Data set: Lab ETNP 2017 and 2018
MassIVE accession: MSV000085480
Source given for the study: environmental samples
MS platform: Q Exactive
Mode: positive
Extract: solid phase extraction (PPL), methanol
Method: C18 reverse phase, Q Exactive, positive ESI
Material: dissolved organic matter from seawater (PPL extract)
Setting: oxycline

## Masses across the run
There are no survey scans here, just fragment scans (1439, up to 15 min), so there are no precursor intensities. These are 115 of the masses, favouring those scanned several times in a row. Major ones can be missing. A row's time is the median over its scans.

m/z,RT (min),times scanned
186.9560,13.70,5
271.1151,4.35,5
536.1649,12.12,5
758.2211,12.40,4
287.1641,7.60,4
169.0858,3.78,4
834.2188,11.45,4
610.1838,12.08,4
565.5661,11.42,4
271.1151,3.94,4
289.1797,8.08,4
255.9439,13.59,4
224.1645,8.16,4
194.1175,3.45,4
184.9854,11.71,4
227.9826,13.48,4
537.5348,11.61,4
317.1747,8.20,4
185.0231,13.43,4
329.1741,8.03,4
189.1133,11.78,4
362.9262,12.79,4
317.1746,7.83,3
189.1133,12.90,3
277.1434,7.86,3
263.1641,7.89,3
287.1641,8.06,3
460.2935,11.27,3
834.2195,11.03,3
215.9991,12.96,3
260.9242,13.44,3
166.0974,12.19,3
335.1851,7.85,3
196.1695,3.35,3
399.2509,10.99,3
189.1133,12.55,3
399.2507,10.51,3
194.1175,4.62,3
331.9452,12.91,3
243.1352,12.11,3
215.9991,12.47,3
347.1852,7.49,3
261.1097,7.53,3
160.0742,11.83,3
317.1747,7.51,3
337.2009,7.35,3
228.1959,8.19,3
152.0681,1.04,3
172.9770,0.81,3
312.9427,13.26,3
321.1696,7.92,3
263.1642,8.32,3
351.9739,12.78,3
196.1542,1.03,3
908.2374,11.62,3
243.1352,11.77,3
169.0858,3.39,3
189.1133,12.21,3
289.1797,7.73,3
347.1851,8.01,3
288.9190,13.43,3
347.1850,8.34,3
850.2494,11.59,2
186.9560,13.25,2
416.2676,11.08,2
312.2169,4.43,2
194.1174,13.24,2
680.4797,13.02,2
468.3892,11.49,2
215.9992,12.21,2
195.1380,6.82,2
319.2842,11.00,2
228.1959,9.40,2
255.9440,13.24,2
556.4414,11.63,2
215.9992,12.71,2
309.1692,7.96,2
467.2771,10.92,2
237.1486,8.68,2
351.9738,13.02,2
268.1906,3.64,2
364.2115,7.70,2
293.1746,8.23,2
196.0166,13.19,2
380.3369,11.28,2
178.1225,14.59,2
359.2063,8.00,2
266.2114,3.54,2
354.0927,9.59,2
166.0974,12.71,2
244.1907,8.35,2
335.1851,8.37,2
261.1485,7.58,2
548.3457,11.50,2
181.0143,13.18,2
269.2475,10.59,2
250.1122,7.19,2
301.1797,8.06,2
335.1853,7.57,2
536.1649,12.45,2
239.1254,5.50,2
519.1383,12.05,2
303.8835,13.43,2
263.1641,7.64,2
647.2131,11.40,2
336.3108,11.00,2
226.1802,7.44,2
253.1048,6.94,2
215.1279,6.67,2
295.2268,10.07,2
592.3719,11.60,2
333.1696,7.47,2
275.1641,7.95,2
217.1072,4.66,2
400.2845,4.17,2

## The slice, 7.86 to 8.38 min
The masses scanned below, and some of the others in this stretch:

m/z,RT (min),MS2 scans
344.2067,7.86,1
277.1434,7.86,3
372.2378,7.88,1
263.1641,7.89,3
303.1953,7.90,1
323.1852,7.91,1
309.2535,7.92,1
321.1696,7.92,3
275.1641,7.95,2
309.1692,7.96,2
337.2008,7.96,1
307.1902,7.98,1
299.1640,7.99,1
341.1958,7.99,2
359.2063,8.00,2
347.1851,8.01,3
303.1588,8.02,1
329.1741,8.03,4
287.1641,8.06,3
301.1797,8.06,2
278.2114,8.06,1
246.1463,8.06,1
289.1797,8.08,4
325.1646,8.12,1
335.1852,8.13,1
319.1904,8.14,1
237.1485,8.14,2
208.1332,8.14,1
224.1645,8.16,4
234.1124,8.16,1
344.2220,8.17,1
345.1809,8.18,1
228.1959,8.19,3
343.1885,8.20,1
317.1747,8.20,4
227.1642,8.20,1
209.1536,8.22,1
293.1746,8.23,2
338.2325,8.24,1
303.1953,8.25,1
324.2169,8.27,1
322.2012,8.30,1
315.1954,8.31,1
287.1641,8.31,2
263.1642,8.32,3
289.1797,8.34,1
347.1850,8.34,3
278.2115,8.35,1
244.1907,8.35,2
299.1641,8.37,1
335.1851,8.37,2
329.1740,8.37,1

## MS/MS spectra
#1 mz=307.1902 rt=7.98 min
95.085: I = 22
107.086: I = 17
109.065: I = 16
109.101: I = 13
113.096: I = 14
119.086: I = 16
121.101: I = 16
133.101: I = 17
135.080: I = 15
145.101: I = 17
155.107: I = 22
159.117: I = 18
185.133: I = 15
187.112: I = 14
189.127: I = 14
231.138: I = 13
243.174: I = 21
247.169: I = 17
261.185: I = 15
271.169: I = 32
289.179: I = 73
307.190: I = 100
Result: Composition C18H27O4+; not identified further. Estimated probability 1.00.
Fragment ions:
95.085 = C7H11+
107.086 = C8H11+
109.065 = C7H9O+ (loss of C11H18O3)
109.101 = C8H13+ (loss of C10H14O4)
113.096 = C7H13O+ (loss of C11H14O3)
119.086 = C9H11+ (loss of C9H16O4)
121.101 = C9H13+ (loss of C9H14O4)
133.101 = C10H13+ (loss of C8H14O4)
135.080 = C9H11O+ (loss of C9H16O3)
145.101 = C11H13+ (loss of C7H14O4)
155.107 = C9H15O2+ (loss of C9H12O2)
159.117 = C12H15+ (loss of C6H12O4)
185.133 = C14H17+ (loss of C4H10O4)
187.112 = C13H15O+ (loss of C5H12O3)
189.127 = C13H17O+ (loss of C5H10O3)
231.138 = C15H19O2+ (loss of C3H8O2)
243.174 = C17H23O+ (loss of CH2O2 + H2O)
247.169 = C16H23O2+ (loss of C2H4O2)
261.185 = C17H25O2+ (loss of CH2O2)
271.169 = C18H23O2+ (loss of 2 H2O)
289.179 = C18H25O3+ (loss of H2O)
307.190 = C18H27O4+ precursor

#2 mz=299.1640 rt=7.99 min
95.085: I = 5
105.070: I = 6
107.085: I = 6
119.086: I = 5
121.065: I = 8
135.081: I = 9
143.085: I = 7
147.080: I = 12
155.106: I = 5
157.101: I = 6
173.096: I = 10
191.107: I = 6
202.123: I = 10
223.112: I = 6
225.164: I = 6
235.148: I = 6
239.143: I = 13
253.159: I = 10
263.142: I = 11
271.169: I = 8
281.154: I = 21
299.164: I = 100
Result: Composition C19H23O3+; not identified further. Estimated probability 0.99.
Fragment ions:
95.085 = C7H11+
105.070 = C8H9+ (loss of C11H14O3)
107.085 = C8H11+ (loss of C11H12O3)
119.086 = C9H11+ (loss of C10H12O3)
121.065 = C8H9O+ (loss of C11H14O2)
135.081 = C9H11O+ (loss of C10H12O2)
143.085 = C11H11+ (loss of C8H12O3)
147.080 = C10H11O+ (loss of C9H12O2)
155.106 = C9H15O2+ (loss of C10H8O)
157.101 = C12H13+ (loss of C7H10O3)
173.096 = C12H13O+ (loss of C7H10O2)
191.107 = C12H15O2+ (loss of C7H8O)
223.112 = C16H15O+ (loss of C3H8O2)
225.164 = C17H21+ (loss of C2H2O3)
235.148 = C18H19+ (loss of CH2O2 + H2O)
239.143 = C17H19O+ (loss of C2H4O2)
253.159 = C18H21O+ (loss of CH2O2)
263.142 = C19H19O+ (loss of 2 H2O)
271.169 = C18H23O2+ (loss of CO)
281.154 = C19H21O2+ (loss of H2O)
299.164 = C19H23O3+ precursor

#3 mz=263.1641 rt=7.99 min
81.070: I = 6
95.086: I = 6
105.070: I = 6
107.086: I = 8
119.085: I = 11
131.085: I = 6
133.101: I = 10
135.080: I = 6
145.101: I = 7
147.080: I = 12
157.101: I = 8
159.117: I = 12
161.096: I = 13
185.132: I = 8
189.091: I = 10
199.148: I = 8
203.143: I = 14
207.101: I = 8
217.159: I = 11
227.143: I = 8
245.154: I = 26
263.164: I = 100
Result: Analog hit: parthenolide | C=C1C(=O)OC2C1CCC(C)=CCCC1(C)OC21 | [M+H]+ | delta +14.0157 | +CH2. Ion C16H23O3+, neutral C16H22O3. Probably one more CH2 (methylated form or homolog); the site is not known. The scaffold is a hypothesis.
Fragment ions:
81.070 = C6H9+ (loss of C10H14O3)
95.086 = C7H11+ (loss of C9H12O3)
105.070 = C8H9+ (loss of C8H14O3)
107.086 = C8H11+ (loss of C8H12O3)
119.085 = C9H11+ (loss of C7H12O3)
131.085 = C10H11+ (loss of C6H12O3)
133.101 = C10H13+ (loss of C6H10O3)
135.080 = C9H11O+ (loss of C7H12O2)
145.101 = C11H13+ (loss of C5H10O3)
147.080 = C10H11O+ (loss of C6H12O2)
157.101 = C12H13+ (loss of C4H10O3)
159.117 = C12H15+ (loss of C4H8O3)
161.096 = C11H13O+ (loss of C5H10O2)
185.132 = C14H17+ (loss of C2H6O3)
189.091 = C12H13O2+ (loss of C4H10O)
199.148 = C15H19+ (loss of CH2O2 + H2O)
203.143 = C14H19O+ (loss of C2H4O2)
217.159 = C15H21O+ (loss of CH2O2)
227.143 = C16H19O+ (loss of 2 H2O)
245.154 = C16H21O2+ (loss of H2O)
263.164 = C16H23O3+ precursor

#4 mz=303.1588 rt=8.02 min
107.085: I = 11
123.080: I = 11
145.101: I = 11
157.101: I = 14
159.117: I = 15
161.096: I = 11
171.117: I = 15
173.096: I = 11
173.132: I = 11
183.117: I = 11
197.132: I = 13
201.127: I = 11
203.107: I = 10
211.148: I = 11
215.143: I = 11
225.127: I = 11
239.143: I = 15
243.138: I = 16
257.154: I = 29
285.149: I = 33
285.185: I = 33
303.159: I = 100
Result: Composition C18H23O4+; not identified further. Estimated probability 1.00.
Fragment ions:
107.085 = C8H11+ (loss of C10H12O4)
123.080 = C8H11O+ (loss of C10H12O3)
145.101 = C11H13+ (loss of C7H10O4)
157.101 = C12H13+ (loss of C6H10O4)
159.117 = C12H15+ (loss of C6H8O4)
161.096 = C11H13O+ (loss of C7H10O3)
171.117 = C13H15+ (loss of C5H8O4)
173.096 = C12H13O+ (loss of C6H10O3)
173.132 = C13H17+ (loss of C5H6O4)
183.117 = C14H15+ (loss of C4H8O4)
197.132 = C15H17+ (loss of C3H6O4)
201.127 = C14H17O+ (loss of C4H6O3)
203.107 = C13H15O2+ (loss of C5H8O2)
211.148 = C16H19+ (loss of C2H4O4)
215.143 = C15H19O+ (loss of C3H4O3)
225.127 = C16H17O+ (loss of C2H6O3)
239.143 = C17H19O+ (loss of CH2O2 + H2O)
243.138 = C16H19O2+ (loss of C2H4O2)
257.154 = C17H21O2+ (loss of CH2O2)
285.149 = C18H21O3+ (loss of H2O)
303.159 = C18H23O4+ precursor

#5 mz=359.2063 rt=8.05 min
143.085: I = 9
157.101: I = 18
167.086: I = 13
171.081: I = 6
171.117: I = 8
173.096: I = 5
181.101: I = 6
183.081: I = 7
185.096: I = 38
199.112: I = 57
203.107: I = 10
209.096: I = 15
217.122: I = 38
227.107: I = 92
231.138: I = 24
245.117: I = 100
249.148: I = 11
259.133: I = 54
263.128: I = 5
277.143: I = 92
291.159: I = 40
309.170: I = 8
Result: Likely formula C18H30O7 ([M+H]+, ion C18H31O7+). Estimated probability 0.94.
Fragment ions:
143.085 = C11H11+
157.101 = C12H13+
167.086 = C13H11+
171.081 = C12H11O+
171.117 = C13H15+
173.096 = C12H13O+
181.101 = C14H13+
183.081 = C13H11O+
185.096 = C13H13O+
227.107 = C15H15O2+
231.138 = C15H19O2+
245.117 = C15H17O3+
249.148 = C15H21O3+
259.133 = C16H19O3+
263.128 = C15H19O4+
277.143 = C16H21O4+
291.159 = C17H23O4+
309.170 = C17H25O5+

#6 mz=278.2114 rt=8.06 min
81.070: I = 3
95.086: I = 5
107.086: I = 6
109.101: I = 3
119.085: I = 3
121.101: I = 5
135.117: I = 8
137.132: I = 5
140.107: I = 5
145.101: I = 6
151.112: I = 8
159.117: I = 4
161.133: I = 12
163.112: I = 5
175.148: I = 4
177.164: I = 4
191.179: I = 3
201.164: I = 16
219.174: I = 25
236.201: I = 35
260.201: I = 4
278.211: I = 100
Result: Likely formula C17H27NO2 ([M+H]+, ion C17H28NO2+). Estimated probability 0.90.
Fragment ions:
81.070 = C6H9+ (loss of C11H19NO2)
95.086 = C7H11+ (loss of C10H17NO2)
107.086 = C8H11+ (loss of C9H17NO2)
109.101 = C8H13+ (loss of C9H15NO2)
119.085 = C9H11+ (loss of C8H17NO2)
121.101 = C9H13+ (loss of C8H15NO2)
135.117 = C10H15+ (loss of C7H13NO2)
137.132 = C10H17+ (loss of C7H11NO2)
140.107 = C8H14NO+ (loss of C9H14O)
145.101 = C11H13+ (loss of C6H15NO2)
151.112 = C10H15O+ (loss of C7H13NO)
159.117 = C12H15+ (loss of C5H13NO2)
161.133 = C12H17+ (loss of C5H11NO2)
163.112 = C11H15O+ (loss of C6H13NO)
175.148 = C13H19+ (loss of C4H9NO2)
177.164 = C13H21+ (loss of C4H7NO2)
191.179 = C14H23+ (loss of C3H5NO2)
201.164 = C15H21+ (loss of C2H7NO2)
219.174 = C15H23O+ (loss of C2H5NO)
236.201 = C15H26NO+ (loss of C2H2O)
260.201 = C17H26NO+ (loss of H2O)
278.211 = C17H28NO2+ precursor

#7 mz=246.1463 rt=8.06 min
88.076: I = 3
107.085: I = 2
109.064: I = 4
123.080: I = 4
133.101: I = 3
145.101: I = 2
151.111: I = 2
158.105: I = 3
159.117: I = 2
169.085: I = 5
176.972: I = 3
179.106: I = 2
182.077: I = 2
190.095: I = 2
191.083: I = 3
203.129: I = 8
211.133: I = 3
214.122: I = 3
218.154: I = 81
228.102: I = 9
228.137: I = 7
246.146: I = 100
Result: Composition C13H21NNaO2+; not identified further. This ion alone may not settle the call.

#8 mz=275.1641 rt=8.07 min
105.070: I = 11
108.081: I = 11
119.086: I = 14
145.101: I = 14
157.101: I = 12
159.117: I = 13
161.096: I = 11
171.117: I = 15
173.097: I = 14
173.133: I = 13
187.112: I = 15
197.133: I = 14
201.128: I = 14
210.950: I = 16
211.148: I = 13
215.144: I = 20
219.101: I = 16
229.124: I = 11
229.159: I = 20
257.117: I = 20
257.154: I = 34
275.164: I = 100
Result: Composition C17H23O3+; not identified further. May be an in-source fragment. Estimated probability 0.92.
Fragment ions:
105.070 = C8H9+ (loss of C9H14O3)
119.086 = C9H11+ (loss of C8H12O3)
145.101 = C11H13+ (loss of C6H10O3)
157.101 = C12H13+ (loss of C5H10O3)
159.117 = C12H15+ (loss of C5H8O3)
161.096 = C11H13O+ (loss of C6H10O2)
171.117 = C13H15+ (loss of C4H8O3)
173.097 = C12H13O+ (loss of C5H10O2)
173.133 = C13H17+ (loss of C4H6O3)
187.112 = C13H15O+ (loss of C4H8O2)
197.133 = C15H17+ (loss of C2H6O3)
201.128 = C14H17O+ (loss of C3H6O2)
211.148 = C16H19+ (loss of CH2O2 + H2O)
215.144 = C15H19O+ (loss of C2H4O2)
219.101 = C13H15O3+ (loss of C4H8)
229.159 = C16H21O+ (loss of CH2O2)
257.154 = C17H21O2+ (loss of H2O)
275.164 = C17H23O3+ precursor

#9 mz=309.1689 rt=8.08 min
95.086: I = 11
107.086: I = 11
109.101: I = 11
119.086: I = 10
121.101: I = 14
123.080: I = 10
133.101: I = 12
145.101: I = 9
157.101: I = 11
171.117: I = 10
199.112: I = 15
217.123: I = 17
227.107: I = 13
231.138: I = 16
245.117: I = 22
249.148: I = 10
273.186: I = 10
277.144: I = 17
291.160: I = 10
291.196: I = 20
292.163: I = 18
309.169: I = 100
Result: Composition C17H25O5+; not identified further. Estimated probability 1.00.
Fragment ions:
95.086 = C7H11+
107.086 = C8H11+
109.101 = C8H13+
119.086 = C9H11+ (loss of C8H14O5)
121.101 = C9H13+ (loss of C8H12O5)
123.080 = C8H11O+ (loss of C9H14O4)
133.101 = C10H13+ (loss of C7H12O5)
145.101 = C11H13+ (loss of C6H12O5)
157.101 = C12H13+ (loss of C5H12O5)
171.117 = C13H15+ (loss of C4H10O5)
199.112 = C14H15O+
217.123 = C14H17O2+ (loss of C3H8O3)
227.107 = C15H15O2+
231.138 = C15H19O2+ (loss of C2H6O3)
245.117 = C15H17O3+
249.148 = C15H21O3+ (loss of C2H4O2)
277.144 = C16H21O4+ (loss of CH4O)
291.160 = C17H23O4+ (loss of H2O)
309.169 = C17H25O5+ precursor

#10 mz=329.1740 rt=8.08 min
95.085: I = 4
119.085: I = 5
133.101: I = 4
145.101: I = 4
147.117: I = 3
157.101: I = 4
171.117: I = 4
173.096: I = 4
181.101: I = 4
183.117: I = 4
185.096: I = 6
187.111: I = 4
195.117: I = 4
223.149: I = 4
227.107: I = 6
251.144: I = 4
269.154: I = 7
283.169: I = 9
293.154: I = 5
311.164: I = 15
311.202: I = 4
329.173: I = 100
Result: Composition C20H25O4+; not identified further. Estimated probability 0.95.
Fragment ions:
95.085 = C7H11+
119.085 = C9H11+
133.101 = C10H13+ (loss of C10H12O4)
145.101 = C11H13+ (loss of C9H12O4)
147.117 = C11H15+ (loss of C9H10O4)
157.101 = C12H13+ (loss of C8H12O4)
171.117 = C13H15+ (loss of C7H10O4)
173.096 = C12H13O+ (loss of C8H12O3)
181.101 = C14H13+ (loss of C6H12O4)
183.117 = C14H15+ (loss of C6H10O4)
185.096 = C13H13O+ (loss of C7H12O3)
187.111 = C13H15O+ (loss of C7H10O3)
195.117 = C15H15+ (loss of C5H10O4)
223.149 = C17H19+ (loss of C3H6O4)
227.107 = C15H15O2+ (loss of C5H10O2)
269.154 = C18H21O2+ (loss of C2H4O2)
283.169 = C19H23O2+ (loss of CH2O2)
293.154 = C20H21O2+ (loss of 2 H2O)
311.164 = C20H23O3+ (loss of H2O)
329.173 = C20H25O4+ precursor

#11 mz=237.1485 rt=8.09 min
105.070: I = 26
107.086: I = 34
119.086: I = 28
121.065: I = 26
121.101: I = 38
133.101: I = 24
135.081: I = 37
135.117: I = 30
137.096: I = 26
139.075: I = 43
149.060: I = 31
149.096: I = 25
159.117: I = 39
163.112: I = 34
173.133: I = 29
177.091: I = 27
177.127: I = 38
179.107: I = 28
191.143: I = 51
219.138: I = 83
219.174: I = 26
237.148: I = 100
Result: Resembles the [M+H-H2O]+ spectrum of Walleminone (C=C1CC(O)C(O)C(C)C(=O)CC2C1CC2(C)C, m/z 235.1693); the precursor differs by +O -CH2. Ion formula C14H21O3+. The formula is firmer than the structure.
Fragment ions:
105.070 = C8H9+ (loss of C6H12O3)
107.086 = C8H11+ (loss of C6H10O3)
119.086 = C9H11+ (loss of C5H10O3)
121.065 = C8H9O+ (loss of C6H12O2)
121.101 = C9H13+ (loss of C5H8O3)
133.101 = C10H13+ (loss of C4H8O3)
135.081 = C9H11O+ (loss of C5H10O2)
135.117 = C10H15+ (loss of C4H6O3)
137.096 = C9H13O+ (loss of C5H8O2)
139.075 = C8H11O2+ (loss of C6H10O)
149.060 = C9H9O2+ (loss of C5H12O)
149.096 = C10H13O+ (loss of C4H8O2)
159.117 = C12H15+ (loss of C2H6O3)
163.112 = C11H15O+ (loss of C3H6O2)
173.133 = C13H17+ (loss of CH2O2 + H2O)
177.091 = C11H13O2+ (loss of C3H8O)
177.127 = C12H17O+ (loss of C2H4O2)
179.107 = C11H15O2+ (loss of C3H6O)
191.143 = C13H19O+ (loss of CH2O2)
219.138 = C14H19O2+ (loss of H2O)
237.148 = C14H21O3+ precursor

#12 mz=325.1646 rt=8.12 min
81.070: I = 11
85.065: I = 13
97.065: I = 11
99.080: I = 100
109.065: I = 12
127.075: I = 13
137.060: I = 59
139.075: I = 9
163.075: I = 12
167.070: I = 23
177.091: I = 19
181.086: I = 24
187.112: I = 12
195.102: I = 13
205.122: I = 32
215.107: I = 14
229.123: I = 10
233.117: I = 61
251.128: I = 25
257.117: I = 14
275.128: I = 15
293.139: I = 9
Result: Likely formula C17H24O6 ([M+H]+, ion C17H25O6+). Estimated probability 0.85.
Fragment ions:
81.070 = C6H9+
85.065 = C5H9O+
97.065 = C6H9O+
99.080 = C6H11O+
109.065 = C7H9O+
127.075 = C7H11O2+ (loss of C10H14O4)
137.060 = C8H9O2+ (loss of C9H16O4)
139.075 = C8H11O2+ (loss of C9H14O4)
163.075 = C10H11O2+ (loss of C7H14O4)
167.070 = C9H11O3+ (loss of C8H14O3)
177.091 = C11H13O2+ (loss of C6H12O4)
181.086 = C10H13O3+ (loss of C7H12O3)
187.112 = C13H15O+ (loss of C4H10O5)
195.102 = C11H15O3+ (loss of C6H10O3)
205.122 = C13H17O2+ (loss of C4H8O4)
215.107 = C14H15O2+
229.123 = C15H17O2+
233.117 = C14H17O3+ (loss of C3H8O3)
251.128 = C14H19O4+ (loss of C3H6O2)
257.117 = C16H17O3+
275.128 = C16H19O4+
293.139 = C16H21O5+ (loss of CH4O)

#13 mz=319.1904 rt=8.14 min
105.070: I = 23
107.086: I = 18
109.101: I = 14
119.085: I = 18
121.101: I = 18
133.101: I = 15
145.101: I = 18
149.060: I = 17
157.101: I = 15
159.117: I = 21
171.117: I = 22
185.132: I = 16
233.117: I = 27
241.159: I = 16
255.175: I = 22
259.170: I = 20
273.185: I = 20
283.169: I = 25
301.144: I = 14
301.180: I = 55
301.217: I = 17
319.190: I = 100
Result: Composition C19H27O4+; not identified further. Estimated probability 0.99.
Fragment ions:
105.070 = C8H9+
107.086 = C8H11+
109.101 = C8H13+
119.085 = C9H11+
121.101 = C9H13+ (loss of C10H14O4)
133.101 = C10H13+ (loss of C9H14O4)
145.101 = C11H13+ (loss of C8H14O4)
149.060 = C9H9O2+ (loss of C10H18O2)
157.101 = C12H13+ (loss of C7H14O4)
159.117 = C12H15+ (loss of C7H12O4)
171.117 = C13H15+ (loss of C6H12O4)
185.132 = C14H17+ (loss of C5H10O4)
233.117 = C14H17O3+ (loss of C5H10O)
241.159 = C17H21O+ (loss of C2H6O3)
255.175 = C18H23O+ (loss of CH2O2 + H2O)
259.170 = C17H23O2+ (loss of C2H4O2)
273.185 = C18H25O2+ (loss of CH2O2)
283.169 = C19H23O2+ (loss of 2 H2O)
301.180 = C19H25O3+ (loss of H2O)
319.190 = C19H27O4+ precursor

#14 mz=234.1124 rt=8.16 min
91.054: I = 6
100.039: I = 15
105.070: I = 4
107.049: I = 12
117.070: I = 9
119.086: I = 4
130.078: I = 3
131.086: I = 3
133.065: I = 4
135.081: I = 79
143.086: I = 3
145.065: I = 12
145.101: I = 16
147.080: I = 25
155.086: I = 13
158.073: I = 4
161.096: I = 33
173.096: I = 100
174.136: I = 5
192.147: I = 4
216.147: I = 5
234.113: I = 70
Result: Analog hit: Metaxalone | Cc1cc(C)cc(OCC2CNC(=O)O2)c1 | [M+H]+ | delta +12.0000 | +C. So [M+H]+ of C13H15NO3. Treat the relationship as a lead only.
Fragment ions:
91.054 = C7H7+ (loss of C6H9NO3)
100.039 = C4H6NO2+ (loss of C9H10O)
105.070 = C8H9+ (loss of C5H7NO3)
107.049 = C7H7O+ (loss of C6H9NO2)
117.070 = C9H9+ (loss of C4H7NO3)
119.086 = C9H11+ (loss of C4H5NO3)
131.086 = C10H11+ (loss of C3H5NO3)
135.081 = C9H11O+ (loss of C4H5NO2)
143.086 = C11H11+ (loss of C2H5NO3)
145.065 = C10H9O+ (loss of C3H7NO2)
145.101 = C11H13+ (loss of C2H3NO3)
147.080 = C10H11O+ (loss of C3H5NO2)
155.086 = C12H11+ (loss of CH5NO3)
161.096 = C11H13O+ (loss of C2H3NO2)
173.096 = C12H13O+ (loss of CH3NO2)
234.113 = C13H16NO3+ precursor

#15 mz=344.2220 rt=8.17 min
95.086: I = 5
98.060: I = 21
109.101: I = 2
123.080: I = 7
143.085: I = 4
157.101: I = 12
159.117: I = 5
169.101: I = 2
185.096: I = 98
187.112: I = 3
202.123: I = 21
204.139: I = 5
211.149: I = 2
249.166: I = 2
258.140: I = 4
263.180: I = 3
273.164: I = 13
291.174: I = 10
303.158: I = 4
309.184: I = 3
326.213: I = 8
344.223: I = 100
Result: Composition C21H30NO3+; not identified further. Estimated probability 1.00.
Fragment ions:
95.086 = C7H11+
98.060 = C5H8NO+
123.080 = C8H11O+
143.085 = C11H11+
157.101 = C12H13+ (loss of C9H17NO3)
159.117 = C12H15+ (loss of C9H15NO3)
185.096 = C13H13O+ (loss of C8H17NO2)
202.123 = C13H16NO+ (loss of C8H14O2)
204.139 = C13H18NO+ (loss of C8H12O2)
273.164 = C21H21+
291.174 = C21H23O+ (loss of 2 H2O + NH3)
326.213 = C21H28NO2+ (loss of H2O)
344.223 = C21H30NO3+ precursor

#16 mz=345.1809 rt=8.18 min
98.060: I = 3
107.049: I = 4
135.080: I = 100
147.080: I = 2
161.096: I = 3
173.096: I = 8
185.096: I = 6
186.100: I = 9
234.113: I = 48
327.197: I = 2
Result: Composition C19H25N2O4+; not identified further. Estimated probability 0.97.
Fragment ions:
107.049 = C7H7O+
135.080 = C9H11O+
173.096 = C12H13O+ (loss of C7H12N2O3)
185.096 = C13H13O+ (loss of C6H12N2O3)
234.113 = C13H16NO3+ (loss of C6H9NO)

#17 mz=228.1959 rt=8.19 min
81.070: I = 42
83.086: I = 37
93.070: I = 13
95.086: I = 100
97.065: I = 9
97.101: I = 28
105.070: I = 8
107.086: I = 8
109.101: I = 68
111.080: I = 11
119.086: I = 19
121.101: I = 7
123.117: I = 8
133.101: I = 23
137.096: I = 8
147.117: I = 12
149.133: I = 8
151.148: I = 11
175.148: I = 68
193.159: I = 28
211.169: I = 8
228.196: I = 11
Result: Composition C13H26NO2+; not identified further. Estimated probability 1.00. Class: Fatty Acyls.
Fragment ions:
81.070 = C6H9+ (loss of C7H17NO2)
83.086 = C6H11+ (loss of C7H15NO2)
93.070 = C7H9+
95.086 = C7H11+ (loss of C6H15NO2)
97.065 = C6H9O+ (loss of C7H17NO)
97.101 = C7H13+ (loss of C6H13NO2)
105.070 = C8H9+
107.086 = C8H11+
109.101 = C8H13+ (loss of C5H13NO2)
111.080 = C7H11O+ (loss of C6H15NO)
119.086 = C9H11+
121.101 = C9H13+
123.117 = C9H15+ (loss of C4H11NO2)
133.101 = C10H13+
147.117 = C11H15+
149.133 = C11H17+
151.148 = C11H19+ (loss of C2H7NO2)
175.148 = C13H19+ (loss of 2 H2O + NH3)
193.159 = C13H21O+ (loss of H2O + NH3)
211.169 = C13H23O2+ (loss of NH3)
228.196 = C13H26NO2+ precursor

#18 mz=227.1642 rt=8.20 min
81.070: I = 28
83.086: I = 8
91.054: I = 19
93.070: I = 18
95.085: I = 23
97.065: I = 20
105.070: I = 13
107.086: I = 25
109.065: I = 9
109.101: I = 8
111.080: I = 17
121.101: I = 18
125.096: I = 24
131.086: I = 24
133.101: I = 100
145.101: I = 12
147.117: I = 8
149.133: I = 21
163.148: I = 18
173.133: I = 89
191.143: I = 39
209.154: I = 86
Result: Composition C13H23O3+; not identified further. Estimated probability 1.00.
Fragment ions:
81.070 = C6H9+ (loss of C7H14O3)
83.086 = C6H11+ (loss of C7H12O3)
91.054 = C7H7+
93.070 = C7H9+ (loss of C6H14O3)
95.085 = C7H11+ (loss of C6H12O3)
97.065 = C6H9O+ (loss of C7H14O2)
105.070 = C8H9+
107.086 = C8H11+ (loss of C5H12O3)
109.065 = C7H9O+ (loss of C6H14O2)
109.101 = C8H13+ (loss of C5H10O3)
111.080 = C7H11O+ (loss of C6H12O2)
121.101 = C9H13+ (loss of C4H10O3)
125.096 = C8H13O+ (loss of C5H10O2)
131.086 = C10H11+
133.101 = C10H13+
145.101 = C11H13+
147.117 = C11H15+
149.133 = C11H17+ (loss of C2H6O3)
163.148 = C12H19+ (loss of CH2O2 + H2O)
173.133 = C13H17+ (loss of 3 H2O)
191.143 = C13H19O+ (loss of 2 H2O)
209.154 = C13H21O2+ (loss of H2O)

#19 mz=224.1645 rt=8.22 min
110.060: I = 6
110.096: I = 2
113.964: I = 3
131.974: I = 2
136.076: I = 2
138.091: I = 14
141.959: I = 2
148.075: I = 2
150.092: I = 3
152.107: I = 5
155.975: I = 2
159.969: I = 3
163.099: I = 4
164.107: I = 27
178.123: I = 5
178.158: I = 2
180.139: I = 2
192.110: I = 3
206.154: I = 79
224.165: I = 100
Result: Likely formula C13H21NO2 ([M+H]+, ion C13H22NO2+). Estimated probability 0.86.
Fragment ions:
110.060 = C6H8NO+ (loss of C7H14O)
138.091 = C8H12NO+ (loss of C5H10O)
150.092 = C9H12NO+ (loss of C4H10O)
152.107 = C9H14NO+ (loss of C4H8O)
164.107 = C10H14NO+ (loss of C3H8O)
178.123 = C11H16NO+ (loss of C2H6O)
206.154 = C13H20NO+ (loss of H2O)
224.165 = C13H22NO2+ precursor

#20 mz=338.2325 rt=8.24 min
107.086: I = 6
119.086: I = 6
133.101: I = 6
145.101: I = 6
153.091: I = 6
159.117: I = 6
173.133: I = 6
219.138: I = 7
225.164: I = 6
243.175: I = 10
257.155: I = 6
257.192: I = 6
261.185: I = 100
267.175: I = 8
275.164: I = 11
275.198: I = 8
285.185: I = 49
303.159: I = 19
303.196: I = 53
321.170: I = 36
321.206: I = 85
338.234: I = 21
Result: Likely formula C19H28O4 ([M+NH4]+, ion C19H32NO4+). Estimated probability 0.99.
Fragment ions:
107.086 = C8H11+
119.086 = C9H11+
133.101 = C10H13+
145.101 = C11H13+ (loss of C8H19NO4)
153.091 = C9H13O2+ (loss of C10H19NO2)
159.117 = C12H15+ (loss of C7H17NO4)
173.133 = C13H17+ (loss of C6H15NO4)
219.138 = C14H19O2+ (loss of C5H13NO2)
225.164 = C17H21+
243.175 = C17H23O+
261.185 = C17H25O2+ (loss of C2H7NO2)
267.175 = C19H23O+
275.164 = C17H23O3+
285.185 = C19H25O2+ (loss of 2 H2O + NH3)
303.196 = C19H27O3+ (loss of H2O + NH3)
321.206 = C19H29O4+ (loss of NH3)
338.234 = C19H32NO4+ precursor

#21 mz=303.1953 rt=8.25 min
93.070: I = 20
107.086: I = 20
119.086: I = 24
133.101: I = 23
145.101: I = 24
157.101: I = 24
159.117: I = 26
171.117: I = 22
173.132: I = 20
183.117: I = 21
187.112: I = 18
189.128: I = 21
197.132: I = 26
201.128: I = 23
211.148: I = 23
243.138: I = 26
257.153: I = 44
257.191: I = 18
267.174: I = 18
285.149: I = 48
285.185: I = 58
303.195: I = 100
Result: Appears at about the same time as scan 20, and the two masses fit one molecule, C19H28O4, as [M+NH4]+ there and [M+H-H2O]+ here. The ion is then C19H27O3+.
Fragment ions:
93.070 = C7H9+
107.086 = C8H11+ (loss of C11H16O3)
119.086 = C9H11+ (loss of C10H16O3)
133.101 = C10H13+ (loss of C9H14O3)
145.101 = C11H13+ (loss of C8H14O3)
157.101 = C12H13+ (loss of C7H14O3)
159.117 = C12H15+ (loss of C7H12O3)
171.117 = C13H15+ (loss of C6H12O3)
173.132 = C13H17+ (loss of C6H10O3)
183.117 = C14H15+ (loss of C5H12O3)
187.112 = C13H15O+ (loss of C6H12O2)
189.128 = C13H17O+ (loss of C6H10O2)
197.132 = C15H17+ (loss of C4H10O3)
201.128 = C14H17O+ (loss of C5H10O2)
211.148 = C16H19+ (loss of C3H8O3)
243.138 = C16H19O2+ (loss of C3H8O)
257.153 = C17H21O2+ (loss of C2H6O)
257.191 = C18H25O+ (loss of CH2O2)
267.174 = C19H23O+ (loss of 2 H2O)
285.185 = C19H25O2+ (loss of H2O)
303.195 = C19H27O3+ precursor

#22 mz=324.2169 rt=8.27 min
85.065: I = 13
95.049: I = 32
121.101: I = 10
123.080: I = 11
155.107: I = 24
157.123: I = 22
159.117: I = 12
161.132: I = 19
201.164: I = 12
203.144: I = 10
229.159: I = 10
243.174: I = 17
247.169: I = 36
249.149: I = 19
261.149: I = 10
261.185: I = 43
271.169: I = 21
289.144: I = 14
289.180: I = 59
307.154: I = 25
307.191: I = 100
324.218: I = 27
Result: Likely formula C18H26O4 ([M+NH4]+, ion C18H30NO4+). Estimated probability 0.96.
Fragment ions:
85.065 = C5H9O+
95.049 = C6H7O+
121.101 = C9H13+
123.080 = C8H11O+
155.107 = C9H15O2+ (loss of C9H15NO2)
157.123 = C9H17O2+ (loss of C9H13NO2)
159.117 = C12H15+ (loss of C6H15NO4)
161.132 = C12H17+ (loss of C6H13NO4)
201.164 = C15H21+ (loss of C3H9NO4)
203.144 = C14H19O+ (loss of C4H11NO3)
229.159 = C16H21O+
243.174 = C17H23O+
247.169 = C16H23O2+ (loss of C2H7NO2)
249.149 = C15H21O3+ (loss of C3H9NO)
261.149 = C16H21O3+
261.185 = C17H25O2+ (loss of CH5NO2)
271.169 = C18H23O2+ (loss of 2 H2O + NH3)
289.180 = C18H25O3+ (loss of H2O + NH3)
307.191 = C18H27O4+ (loss of NH3)
324.218 = C18H30NO4+ precursor

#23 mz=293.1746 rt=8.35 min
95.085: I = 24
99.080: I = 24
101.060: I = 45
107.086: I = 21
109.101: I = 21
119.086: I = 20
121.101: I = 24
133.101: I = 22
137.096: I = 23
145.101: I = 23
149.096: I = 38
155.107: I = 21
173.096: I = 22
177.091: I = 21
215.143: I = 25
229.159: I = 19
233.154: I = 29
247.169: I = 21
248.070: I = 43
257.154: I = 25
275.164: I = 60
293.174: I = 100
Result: Composition C17H25O4+; not identified further. Estimated probability 0.99.
Fragment ions:
95.085 = C7H11+ (loss of C10H14O4)
99.080 = C6H11O+ (loss of C11H14O3)
101.060 = C5H9O2+ (loss of C12H16O2)
107.086 = C8H11+ (loss of C9H14O4)
109.101 = C8H13+ (loss of C9H12O4)
119.086 = C9H11+ (loss of C8H14O4)
121.101 = C9H13+ (loss of C8H12O4)
133.101 = C10H13+ (loss of C7H12O4)
137.096 = C9H13O+ (loss of C8H12O3)
145.101 = C11H13+ (loss of C6H12O4)
149.096 = C10H13O+ (loss of C7H12O3)
155.107 = C9H15O2+ (loss of C8H10O2)
173.096 = C12H13O+ (loss of C5H12O3)
177.091 = C11H13O2+ (loss of C6H12O2)
215.143 = C15H19O+ (loss of C2H6O3)
229.159 = C16H21O+ (loss of CH2O2 + H2O)
233.154 = C15H21O2+ (loss of C2H4O2)
247.169 = C16H23O2+ (loss of CH2O2)
257.154 = C17H21O2+ (loss of 2 H2O)
275.164 = C17H23O3+ (loss of H2O)
293.174 = C17H25O4+ precursor

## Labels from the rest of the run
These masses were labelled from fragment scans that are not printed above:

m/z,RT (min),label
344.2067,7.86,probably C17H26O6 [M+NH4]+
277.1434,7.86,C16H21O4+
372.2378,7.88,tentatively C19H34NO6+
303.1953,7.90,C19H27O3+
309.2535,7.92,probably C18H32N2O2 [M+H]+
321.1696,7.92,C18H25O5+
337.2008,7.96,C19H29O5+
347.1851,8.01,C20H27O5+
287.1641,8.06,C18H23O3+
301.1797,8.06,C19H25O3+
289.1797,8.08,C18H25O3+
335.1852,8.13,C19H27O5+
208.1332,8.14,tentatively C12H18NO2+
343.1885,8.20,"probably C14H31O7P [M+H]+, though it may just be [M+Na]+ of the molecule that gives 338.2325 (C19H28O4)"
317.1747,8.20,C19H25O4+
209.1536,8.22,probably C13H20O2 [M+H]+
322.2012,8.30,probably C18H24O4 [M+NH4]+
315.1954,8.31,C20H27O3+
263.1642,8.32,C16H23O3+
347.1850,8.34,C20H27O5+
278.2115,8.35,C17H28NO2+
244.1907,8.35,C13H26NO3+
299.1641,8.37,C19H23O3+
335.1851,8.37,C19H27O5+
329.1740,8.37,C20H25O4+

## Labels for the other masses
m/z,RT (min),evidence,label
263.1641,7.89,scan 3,probably C16H22O3 [M+H]+
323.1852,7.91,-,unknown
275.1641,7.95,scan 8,probably C17H23O3+
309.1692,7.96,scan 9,C17H25O5+
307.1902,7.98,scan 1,C18H27O4+
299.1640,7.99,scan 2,C19H23O3+
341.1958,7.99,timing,probably [M+H-H2O]+ of the molecule that gives 359.2063 (C18H30O7)
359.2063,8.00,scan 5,probably C18H30O7 [M+H]+
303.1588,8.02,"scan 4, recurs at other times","C18H23O4+ (perhaps background, or a peak's tail)"
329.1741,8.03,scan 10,C20H25O4+
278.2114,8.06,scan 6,probably C17H27NO2 [M+H]+
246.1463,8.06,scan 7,probably C13H21NNaO2+
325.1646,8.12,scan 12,probably C17H24O6 [M+H]+
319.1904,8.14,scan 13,C19H27O4+
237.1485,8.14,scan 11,C14H21O3+
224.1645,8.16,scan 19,probably C13H21NO2 [M+H]+
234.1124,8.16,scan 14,probably C13H15NO3 [M+H]+
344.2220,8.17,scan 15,C21H30NO3+
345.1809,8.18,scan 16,C19H25N2O4+
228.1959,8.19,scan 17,C13H26NO2+
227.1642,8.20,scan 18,C13H23O3+
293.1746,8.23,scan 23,C17H25O4+
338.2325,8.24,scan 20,probably C19H28O4 [M+NH4]+
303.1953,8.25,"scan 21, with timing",probably [M+H-H2O]+ of the molecule that gives 338.2325 (C19H28O4)
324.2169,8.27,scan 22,probably C18H26O4 [M+NH4]+
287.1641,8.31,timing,probably [M+H-H2O]+ of the molecule that gives 322.2012 (C18H24O4)
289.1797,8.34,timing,probably [M+H-H2O]+ of the molecule that gives 324.2169 (C18H26O4)

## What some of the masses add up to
- At 8.00 min, 2 masses probably come from one molecule, C18H30O7: 359.2063 [M+H]+ and 341.1958 [M+H-H2O]+.
- At 8.24 min, 2 masses probably come from one molecule, C19H28O4: 338.2325 [M+NH4]+ and 303.1953 [M+H-H2O]+.
- At 8.27 min, 2 masses probably come from one molecule, C18H26O4: 324.2169 [M+NH4]+ and 289.1797 [M+H-H2O]+.
- At 8.30 min, 2 masses probably come from one molecule, C18H24O4: 322.2012 [M+NH4]+ and 287.1641 [M+H-H2O]+.